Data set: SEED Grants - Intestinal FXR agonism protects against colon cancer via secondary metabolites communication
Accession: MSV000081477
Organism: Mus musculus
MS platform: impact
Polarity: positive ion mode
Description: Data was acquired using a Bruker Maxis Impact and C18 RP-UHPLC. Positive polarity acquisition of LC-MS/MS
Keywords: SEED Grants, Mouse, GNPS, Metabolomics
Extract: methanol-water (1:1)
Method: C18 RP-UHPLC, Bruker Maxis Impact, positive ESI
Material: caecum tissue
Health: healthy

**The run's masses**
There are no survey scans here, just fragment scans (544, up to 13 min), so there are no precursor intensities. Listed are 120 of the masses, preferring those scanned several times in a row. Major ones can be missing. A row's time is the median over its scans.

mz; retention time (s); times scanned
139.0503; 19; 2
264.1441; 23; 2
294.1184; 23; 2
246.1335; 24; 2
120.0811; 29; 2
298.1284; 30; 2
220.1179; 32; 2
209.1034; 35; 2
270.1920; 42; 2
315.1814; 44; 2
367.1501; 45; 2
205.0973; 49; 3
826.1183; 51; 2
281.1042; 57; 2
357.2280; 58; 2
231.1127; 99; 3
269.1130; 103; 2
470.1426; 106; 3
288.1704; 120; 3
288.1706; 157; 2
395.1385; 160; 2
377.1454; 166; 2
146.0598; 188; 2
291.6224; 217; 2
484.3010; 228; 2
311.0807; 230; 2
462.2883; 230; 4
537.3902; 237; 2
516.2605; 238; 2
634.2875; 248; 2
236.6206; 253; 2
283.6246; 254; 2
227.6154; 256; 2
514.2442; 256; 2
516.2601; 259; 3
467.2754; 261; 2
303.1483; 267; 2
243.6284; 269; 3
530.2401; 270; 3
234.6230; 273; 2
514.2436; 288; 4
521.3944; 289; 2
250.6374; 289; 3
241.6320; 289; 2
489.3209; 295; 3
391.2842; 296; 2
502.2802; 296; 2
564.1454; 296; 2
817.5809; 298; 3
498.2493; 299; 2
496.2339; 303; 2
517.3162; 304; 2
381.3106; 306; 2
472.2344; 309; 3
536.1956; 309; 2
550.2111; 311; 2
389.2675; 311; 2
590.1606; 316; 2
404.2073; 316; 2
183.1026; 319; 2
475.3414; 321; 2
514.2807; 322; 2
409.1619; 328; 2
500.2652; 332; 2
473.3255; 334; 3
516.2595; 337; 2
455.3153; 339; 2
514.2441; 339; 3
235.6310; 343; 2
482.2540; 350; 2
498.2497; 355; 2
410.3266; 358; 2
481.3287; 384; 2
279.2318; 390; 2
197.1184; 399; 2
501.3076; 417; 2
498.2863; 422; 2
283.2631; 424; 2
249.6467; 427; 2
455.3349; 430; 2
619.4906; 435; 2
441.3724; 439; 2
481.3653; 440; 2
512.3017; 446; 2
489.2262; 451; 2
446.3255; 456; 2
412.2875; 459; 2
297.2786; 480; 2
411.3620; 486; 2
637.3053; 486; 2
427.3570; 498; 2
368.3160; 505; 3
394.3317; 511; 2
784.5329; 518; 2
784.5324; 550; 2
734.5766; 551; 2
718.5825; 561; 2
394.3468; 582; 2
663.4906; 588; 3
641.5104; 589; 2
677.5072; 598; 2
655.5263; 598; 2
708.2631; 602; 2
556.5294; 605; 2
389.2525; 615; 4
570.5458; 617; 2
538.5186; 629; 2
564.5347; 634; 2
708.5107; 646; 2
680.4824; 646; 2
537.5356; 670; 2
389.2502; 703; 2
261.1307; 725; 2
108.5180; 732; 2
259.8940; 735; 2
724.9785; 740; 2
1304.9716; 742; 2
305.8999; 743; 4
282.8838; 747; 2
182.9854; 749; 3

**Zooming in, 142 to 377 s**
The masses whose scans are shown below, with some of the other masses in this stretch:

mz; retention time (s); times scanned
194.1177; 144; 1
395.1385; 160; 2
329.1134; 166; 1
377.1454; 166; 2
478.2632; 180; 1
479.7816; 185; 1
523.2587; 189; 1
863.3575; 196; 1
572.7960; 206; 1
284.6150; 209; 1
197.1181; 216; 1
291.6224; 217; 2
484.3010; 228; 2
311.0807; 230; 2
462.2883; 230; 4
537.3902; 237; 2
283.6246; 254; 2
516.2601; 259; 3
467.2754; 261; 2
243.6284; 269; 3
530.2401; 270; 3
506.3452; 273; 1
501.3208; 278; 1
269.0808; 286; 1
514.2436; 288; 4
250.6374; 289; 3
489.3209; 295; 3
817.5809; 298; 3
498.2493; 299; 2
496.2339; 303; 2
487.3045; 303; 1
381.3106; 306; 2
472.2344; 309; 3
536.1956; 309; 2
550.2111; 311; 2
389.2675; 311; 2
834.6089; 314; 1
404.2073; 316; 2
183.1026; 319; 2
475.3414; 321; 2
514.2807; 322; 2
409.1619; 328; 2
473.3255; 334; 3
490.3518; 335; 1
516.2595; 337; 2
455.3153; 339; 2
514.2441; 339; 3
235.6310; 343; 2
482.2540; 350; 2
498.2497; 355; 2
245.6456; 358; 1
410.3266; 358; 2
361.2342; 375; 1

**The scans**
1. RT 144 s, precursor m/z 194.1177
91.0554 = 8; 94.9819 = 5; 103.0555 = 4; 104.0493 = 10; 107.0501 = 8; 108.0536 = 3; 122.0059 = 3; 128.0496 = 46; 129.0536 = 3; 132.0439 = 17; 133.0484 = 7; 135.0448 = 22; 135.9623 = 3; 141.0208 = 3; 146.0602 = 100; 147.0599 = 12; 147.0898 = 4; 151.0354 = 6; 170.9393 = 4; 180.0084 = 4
Ion formula probably C11H16NO2+. The call may need more than this one scan. Confidence 0.82.
Peaks: m/z 146.0602 C9H8NO+ | m/z 135.0448 C8H7O2+ | m/z 132.0439 C8H6NO+ | m/z 128.0496 C9H6N+ | m/z 107.0501 C7H7O+ | m/z 104.0493 C7H6N+

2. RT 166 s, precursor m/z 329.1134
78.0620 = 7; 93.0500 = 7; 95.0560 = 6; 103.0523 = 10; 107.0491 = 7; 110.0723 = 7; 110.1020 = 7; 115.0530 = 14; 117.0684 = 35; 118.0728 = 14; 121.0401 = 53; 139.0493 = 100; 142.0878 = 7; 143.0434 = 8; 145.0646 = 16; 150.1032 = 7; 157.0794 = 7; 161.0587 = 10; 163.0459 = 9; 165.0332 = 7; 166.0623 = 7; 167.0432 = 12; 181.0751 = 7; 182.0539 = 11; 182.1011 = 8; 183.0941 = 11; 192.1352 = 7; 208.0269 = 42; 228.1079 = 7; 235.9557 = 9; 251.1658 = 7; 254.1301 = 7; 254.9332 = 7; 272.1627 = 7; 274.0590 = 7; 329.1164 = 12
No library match. Formula: undetermined. Fragments with one fitting formula: 107.0491 C7H7O+.

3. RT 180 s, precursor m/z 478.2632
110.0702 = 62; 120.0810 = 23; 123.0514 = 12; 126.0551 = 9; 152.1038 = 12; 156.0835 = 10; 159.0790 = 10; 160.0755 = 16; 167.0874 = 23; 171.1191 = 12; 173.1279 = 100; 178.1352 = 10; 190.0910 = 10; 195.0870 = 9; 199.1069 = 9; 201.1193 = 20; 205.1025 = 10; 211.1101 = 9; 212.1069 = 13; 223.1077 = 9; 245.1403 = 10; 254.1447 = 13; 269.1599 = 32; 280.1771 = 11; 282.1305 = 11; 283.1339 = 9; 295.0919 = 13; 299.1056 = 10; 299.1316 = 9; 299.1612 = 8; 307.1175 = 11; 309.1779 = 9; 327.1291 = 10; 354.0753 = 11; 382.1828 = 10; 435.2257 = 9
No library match. Formula: undetermined. Fragments with one fitting formula: 126.0551 C6H8NO2+, 120.0810 C8H10N+. Often a marker: 120.0810 (phenylalanine immonium); isomers are possible.

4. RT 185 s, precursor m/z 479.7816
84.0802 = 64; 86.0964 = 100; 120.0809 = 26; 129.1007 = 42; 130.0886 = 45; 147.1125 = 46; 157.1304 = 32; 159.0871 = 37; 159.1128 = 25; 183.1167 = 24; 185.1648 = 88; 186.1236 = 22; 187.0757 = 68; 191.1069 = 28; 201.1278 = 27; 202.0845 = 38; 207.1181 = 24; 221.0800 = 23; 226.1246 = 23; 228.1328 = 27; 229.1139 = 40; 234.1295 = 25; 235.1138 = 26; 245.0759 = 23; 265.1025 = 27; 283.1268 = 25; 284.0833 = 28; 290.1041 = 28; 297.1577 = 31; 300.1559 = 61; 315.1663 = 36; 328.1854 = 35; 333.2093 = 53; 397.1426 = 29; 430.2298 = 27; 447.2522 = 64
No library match. Formula: undetermined. Fragments with one fitting formula: 159.1128 C7H15N2O2+, 147.1125 C6H15N2O2+, 120.0809 C8H10N+, 86.0964 C5H12N+, 84.0802 C5H10N+. Often a marker: 120.0809 (phenylalanine immonium), 86.0964 (leucine or isoleucine immonium), 84.0802 (lysine or pipecolate immonium); isomers are possible.

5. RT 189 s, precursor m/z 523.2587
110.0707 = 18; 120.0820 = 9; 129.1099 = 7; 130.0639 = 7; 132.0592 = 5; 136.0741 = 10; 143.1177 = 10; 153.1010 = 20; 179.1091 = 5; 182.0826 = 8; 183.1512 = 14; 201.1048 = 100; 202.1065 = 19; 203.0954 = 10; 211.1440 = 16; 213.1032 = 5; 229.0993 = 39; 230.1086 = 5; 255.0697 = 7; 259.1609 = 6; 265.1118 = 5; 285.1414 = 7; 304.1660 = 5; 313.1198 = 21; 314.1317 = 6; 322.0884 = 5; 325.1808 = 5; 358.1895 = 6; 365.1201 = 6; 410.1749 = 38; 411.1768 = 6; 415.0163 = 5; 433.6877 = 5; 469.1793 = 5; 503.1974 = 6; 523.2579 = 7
Ion formula probably C25H39N4O6S+. Confidence 0.72.
Peaks: m/z 523.2579 precursor | m/z 410.1749 C19H28N3O5S+ | m/z 365.1201 C22H21O3S+ | m/z 325.1808 C21H25O3+ | m/z 314.1317 C17H20N3OS+ | m/z 313.1198 C17H17N2O4+ | m/z 304.1660 C16H22N3O3+ | m/z 285.1414 C17H21N2S+ | m/z 265.1118 C12H17N4OS+ | m/z 213.1032 C13H13N2O+ | m/z 211.1440 C11H19N2O2+ | m/z 203.0954 C7H15N4OS+ | m/z 201.1048 C9H17N2OS+ | m/z 143.1177 C7H15N2O+ | m/z 132.0592 C4H10N3S+ | m/z 110.0707 C5H8N3+

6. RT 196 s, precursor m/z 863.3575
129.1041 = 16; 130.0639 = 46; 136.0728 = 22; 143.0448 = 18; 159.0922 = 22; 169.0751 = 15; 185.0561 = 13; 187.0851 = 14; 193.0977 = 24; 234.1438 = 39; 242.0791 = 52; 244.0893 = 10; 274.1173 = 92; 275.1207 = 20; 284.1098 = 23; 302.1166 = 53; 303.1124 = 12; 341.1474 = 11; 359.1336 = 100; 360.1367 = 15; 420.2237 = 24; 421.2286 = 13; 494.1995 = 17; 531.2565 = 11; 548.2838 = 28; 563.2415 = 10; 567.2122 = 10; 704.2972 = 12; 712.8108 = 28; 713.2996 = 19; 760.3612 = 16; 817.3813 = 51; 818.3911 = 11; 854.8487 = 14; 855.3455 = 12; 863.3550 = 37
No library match. Formula: undetermined. Fragments with one fitting formula: 159.0922 C10H11N2+, 143.0448 C5H7N2O3+. Often a marker: 159.0922 (tryptophan immonium); isomers are possible.

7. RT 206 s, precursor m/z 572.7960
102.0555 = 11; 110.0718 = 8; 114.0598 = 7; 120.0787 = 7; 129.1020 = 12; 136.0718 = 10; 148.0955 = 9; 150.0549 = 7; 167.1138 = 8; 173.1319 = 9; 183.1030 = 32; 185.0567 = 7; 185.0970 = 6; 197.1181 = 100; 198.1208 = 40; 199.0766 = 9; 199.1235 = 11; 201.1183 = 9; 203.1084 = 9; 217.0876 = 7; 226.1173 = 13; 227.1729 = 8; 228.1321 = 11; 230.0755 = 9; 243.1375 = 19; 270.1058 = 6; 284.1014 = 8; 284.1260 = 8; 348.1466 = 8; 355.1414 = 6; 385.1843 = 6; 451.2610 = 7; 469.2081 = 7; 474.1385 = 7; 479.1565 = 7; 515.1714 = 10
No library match. Formula: undetermined. Fragments with one fitting formula: 173.1319 C13H17+, 102.0555 C4H8NO2+.

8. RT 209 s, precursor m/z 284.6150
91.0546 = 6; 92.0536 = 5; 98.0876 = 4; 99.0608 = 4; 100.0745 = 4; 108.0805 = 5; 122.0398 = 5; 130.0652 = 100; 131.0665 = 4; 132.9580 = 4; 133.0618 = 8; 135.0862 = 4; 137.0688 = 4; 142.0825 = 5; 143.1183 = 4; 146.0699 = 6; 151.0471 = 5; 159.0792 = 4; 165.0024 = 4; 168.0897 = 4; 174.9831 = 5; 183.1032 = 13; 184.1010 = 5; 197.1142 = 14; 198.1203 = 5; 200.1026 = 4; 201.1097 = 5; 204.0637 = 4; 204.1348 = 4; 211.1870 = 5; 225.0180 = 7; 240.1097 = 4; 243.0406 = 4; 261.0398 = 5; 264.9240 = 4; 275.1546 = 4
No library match. Formula: undetermined.

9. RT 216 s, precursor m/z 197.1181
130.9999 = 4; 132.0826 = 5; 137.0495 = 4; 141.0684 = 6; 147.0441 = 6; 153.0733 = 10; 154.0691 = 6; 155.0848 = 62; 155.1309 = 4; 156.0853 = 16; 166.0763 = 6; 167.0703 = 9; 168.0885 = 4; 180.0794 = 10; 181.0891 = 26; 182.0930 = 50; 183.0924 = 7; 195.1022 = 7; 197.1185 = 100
Ion formula probably C11H17O3+. May be an in-source fragment.

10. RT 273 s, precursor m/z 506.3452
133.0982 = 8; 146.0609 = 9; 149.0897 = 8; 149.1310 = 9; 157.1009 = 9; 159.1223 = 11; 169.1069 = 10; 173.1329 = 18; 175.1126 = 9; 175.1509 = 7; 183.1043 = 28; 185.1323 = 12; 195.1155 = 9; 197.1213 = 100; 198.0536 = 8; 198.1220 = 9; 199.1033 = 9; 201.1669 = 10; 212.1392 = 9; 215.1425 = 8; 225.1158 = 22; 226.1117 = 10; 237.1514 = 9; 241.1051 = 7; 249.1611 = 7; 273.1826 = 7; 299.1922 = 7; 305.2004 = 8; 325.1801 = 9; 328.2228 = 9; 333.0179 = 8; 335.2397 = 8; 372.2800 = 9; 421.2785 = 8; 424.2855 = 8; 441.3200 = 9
Ion formula probably C29H48NO6+. This scan alone may not settle the call.

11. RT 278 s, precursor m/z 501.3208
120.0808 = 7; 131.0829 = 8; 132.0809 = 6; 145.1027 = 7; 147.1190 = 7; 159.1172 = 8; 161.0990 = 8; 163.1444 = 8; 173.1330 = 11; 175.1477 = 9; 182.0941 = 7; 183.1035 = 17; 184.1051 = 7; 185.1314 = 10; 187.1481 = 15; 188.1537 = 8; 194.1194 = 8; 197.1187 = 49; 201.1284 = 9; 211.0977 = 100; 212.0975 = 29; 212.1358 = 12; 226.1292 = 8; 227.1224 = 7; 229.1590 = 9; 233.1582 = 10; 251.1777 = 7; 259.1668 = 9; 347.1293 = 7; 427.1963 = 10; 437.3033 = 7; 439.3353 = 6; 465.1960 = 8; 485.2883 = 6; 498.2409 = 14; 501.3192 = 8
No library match. Formula: undetermined. Fragments with one fitting formula: 173.1330 C13H17+, 163.1444 C7H19N2O2+, 159.1172 C12H15+, 132.0809 C9H10N+, 120.0808 C8H10N+.

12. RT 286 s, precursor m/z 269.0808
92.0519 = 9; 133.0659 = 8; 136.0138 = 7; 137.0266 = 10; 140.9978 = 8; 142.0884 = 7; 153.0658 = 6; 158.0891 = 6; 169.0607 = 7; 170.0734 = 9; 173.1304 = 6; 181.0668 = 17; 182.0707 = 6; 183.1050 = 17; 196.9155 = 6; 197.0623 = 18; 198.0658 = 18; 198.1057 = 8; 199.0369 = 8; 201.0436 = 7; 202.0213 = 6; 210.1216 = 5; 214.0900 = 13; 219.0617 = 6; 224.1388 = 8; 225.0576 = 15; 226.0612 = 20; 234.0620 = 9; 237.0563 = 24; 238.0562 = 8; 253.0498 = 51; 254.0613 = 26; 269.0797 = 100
Likely formula C16H12O4 ([M+H]+, ion C16H13O4+).

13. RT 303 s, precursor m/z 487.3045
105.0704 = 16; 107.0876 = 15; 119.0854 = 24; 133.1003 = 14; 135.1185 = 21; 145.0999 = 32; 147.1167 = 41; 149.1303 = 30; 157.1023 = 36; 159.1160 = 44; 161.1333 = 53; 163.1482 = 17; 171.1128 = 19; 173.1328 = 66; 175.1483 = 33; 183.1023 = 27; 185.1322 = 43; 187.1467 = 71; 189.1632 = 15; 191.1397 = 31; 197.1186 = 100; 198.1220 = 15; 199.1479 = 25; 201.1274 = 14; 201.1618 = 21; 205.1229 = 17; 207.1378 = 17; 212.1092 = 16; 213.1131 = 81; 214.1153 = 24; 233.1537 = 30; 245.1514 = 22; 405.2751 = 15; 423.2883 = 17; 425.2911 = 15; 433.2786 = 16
Ion formula probably C29H43O6+. Confidence 0.80.
Peaks: m/z 423.2883 C28H39O3+ | m/z 233.1537 C15H21O2+ | m/z 213.1131 C11H17O4+ | m/z 207.1378 C13H19O2+ | m/z 205.1229 C13H17O2+ | m/z 201.1274 C14H17O+ | m/z 199.1479 C15H19+ | m/z 189.1632 C14H21+ | m/z 185.1322 C14H17+ | m/z 183.1023 C10H15O3+ | m/z 175.1483 C13H19+ | m/z 173.1328 C13H17+ | m/z 163.1482 C12H19+ | m/z 161.1333 C12H17+ | m/z 159.1160 C12H15+ | m/z 147.1167 C11H15+ | m/z 133.1003 C10H13+ | m/z 119.0854 C9H11+ | m/z 105.0704 C8H9+

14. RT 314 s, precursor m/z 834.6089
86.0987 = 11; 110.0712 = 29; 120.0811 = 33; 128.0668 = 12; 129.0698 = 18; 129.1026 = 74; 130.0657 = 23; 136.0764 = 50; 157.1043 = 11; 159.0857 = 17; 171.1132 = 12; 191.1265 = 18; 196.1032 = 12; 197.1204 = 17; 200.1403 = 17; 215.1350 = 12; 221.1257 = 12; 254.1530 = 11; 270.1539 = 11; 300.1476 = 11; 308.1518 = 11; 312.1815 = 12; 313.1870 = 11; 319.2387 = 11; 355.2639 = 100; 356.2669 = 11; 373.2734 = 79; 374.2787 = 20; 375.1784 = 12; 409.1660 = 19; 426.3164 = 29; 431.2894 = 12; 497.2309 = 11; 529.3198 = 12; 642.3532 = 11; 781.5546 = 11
Composition C48H84NO10+; not identified further. This scan alone may not settle the call. Confidence 0.91.
Peaks: m/z 426.3164 C31H40N+ | m/z 409.1660 C24H25O6+ | m/z 373.2734 C24H37O3+ | m/z 355.2639 C24H35O2+ | m/z 313.1870 C13H29O8+ | m/z 312.1815 C16H26NO5+ | m/z 270.1539 C10H24NO7+ | m/z 254.1530 C17H20NO+ | m/z 197.1204 C14H15N+• | m/z 129.0698 C10H9+

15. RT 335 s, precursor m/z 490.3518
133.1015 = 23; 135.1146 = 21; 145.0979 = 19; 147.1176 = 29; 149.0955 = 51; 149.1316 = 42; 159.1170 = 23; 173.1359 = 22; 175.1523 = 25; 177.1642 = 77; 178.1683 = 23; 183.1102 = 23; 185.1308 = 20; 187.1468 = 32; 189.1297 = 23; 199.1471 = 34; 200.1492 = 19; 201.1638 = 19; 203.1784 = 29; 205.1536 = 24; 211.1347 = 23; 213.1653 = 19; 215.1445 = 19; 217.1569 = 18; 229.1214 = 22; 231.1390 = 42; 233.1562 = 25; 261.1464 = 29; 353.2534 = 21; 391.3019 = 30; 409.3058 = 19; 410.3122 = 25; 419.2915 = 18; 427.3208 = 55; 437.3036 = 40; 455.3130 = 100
Ion formula probably C29H48NO5+.

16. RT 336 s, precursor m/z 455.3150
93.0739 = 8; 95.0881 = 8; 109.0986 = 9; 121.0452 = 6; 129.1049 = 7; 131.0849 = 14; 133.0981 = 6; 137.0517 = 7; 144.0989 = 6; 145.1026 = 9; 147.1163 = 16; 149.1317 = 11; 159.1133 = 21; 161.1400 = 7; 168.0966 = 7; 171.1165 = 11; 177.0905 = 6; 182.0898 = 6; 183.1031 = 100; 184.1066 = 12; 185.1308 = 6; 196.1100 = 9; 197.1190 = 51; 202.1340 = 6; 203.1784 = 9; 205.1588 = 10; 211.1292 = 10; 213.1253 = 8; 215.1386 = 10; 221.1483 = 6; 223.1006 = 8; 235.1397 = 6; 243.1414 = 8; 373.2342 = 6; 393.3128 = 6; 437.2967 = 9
Ion formula probably C29H43O4+.

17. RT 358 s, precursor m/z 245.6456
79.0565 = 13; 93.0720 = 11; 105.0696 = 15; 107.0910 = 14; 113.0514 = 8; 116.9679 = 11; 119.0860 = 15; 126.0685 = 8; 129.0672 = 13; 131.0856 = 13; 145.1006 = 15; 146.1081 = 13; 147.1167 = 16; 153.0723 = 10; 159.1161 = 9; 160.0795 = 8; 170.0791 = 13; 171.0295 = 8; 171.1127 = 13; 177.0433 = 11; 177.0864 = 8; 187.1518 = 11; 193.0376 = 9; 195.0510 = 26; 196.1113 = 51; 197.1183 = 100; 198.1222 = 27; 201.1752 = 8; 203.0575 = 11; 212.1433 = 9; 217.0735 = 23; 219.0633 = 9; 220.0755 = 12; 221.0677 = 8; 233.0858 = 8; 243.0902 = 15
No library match. Formula: undetermined.

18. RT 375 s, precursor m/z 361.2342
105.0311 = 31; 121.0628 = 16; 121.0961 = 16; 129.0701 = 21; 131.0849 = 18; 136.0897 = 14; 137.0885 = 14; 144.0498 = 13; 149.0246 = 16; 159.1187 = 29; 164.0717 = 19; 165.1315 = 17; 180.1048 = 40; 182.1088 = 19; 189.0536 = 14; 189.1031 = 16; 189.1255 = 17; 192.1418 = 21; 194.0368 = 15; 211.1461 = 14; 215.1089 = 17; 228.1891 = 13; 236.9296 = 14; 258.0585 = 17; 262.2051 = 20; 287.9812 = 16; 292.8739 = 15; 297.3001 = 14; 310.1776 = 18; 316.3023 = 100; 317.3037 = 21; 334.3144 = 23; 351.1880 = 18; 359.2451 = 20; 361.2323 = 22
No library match. Formula: undetermined. Fragments with one fitting formula: 131.0849 C10H11+, 129.0701 C10H9+.

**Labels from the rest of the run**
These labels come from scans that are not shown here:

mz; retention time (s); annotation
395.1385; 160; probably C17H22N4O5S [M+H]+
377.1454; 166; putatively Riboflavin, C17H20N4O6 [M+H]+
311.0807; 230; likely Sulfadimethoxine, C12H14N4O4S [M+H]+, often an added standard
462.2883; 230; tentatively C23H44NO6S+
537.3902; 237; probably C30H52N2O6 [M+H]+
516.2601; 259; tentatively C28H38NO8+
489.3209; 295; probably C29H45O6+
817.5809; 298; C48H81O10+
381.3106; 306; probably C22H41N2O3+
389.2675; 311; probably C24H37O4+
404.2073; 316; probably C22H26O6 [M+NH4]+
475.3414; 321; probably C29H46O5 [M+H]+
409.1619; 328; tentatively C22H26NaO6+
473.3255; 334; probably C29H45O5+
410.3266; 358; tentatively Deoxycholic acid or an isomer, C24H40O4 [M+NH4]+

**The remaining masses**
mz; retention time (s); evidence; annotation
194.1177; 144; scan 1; tentatively C11H16NO2+
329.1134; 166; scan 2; unassigned
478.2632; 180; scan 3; unassigned
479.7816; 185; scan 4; unassigned
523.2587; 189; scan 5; tentatively C25H39N4O6S+
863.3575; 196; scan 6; unassigned
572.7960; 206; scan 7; unassigned
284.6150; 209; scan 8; unassigned
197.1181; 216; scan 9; tentatively C11H17O3+
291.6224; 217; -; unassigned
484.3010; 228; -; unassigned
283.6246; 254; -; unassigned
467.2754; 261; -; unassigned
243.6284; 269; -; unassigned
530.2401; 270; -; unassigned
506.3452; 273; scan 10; tentatively C29H48NO6+
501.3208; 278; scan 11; unassigned
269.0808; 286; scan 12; probably C16H12O4 [M+H]+
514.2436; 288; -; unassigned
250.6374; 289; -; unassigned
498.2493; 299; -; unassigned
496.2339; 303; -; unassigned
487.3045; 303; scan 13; tentatively C29H43O6+
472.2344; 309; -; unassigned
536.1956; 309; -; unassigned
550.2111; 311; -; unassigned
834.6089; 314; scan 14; probably C48H84NO10+
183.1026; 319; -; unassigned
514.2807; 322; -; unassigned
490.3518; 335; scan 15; tentatively C29H48NO5+
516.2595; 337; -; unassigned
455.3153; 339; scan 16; tentatively C29H43O4+
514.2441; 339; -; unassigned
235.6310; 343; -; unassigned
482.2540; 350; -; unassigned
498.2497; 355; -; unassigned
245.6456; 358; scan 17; unassigned
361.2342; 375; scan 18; unassigned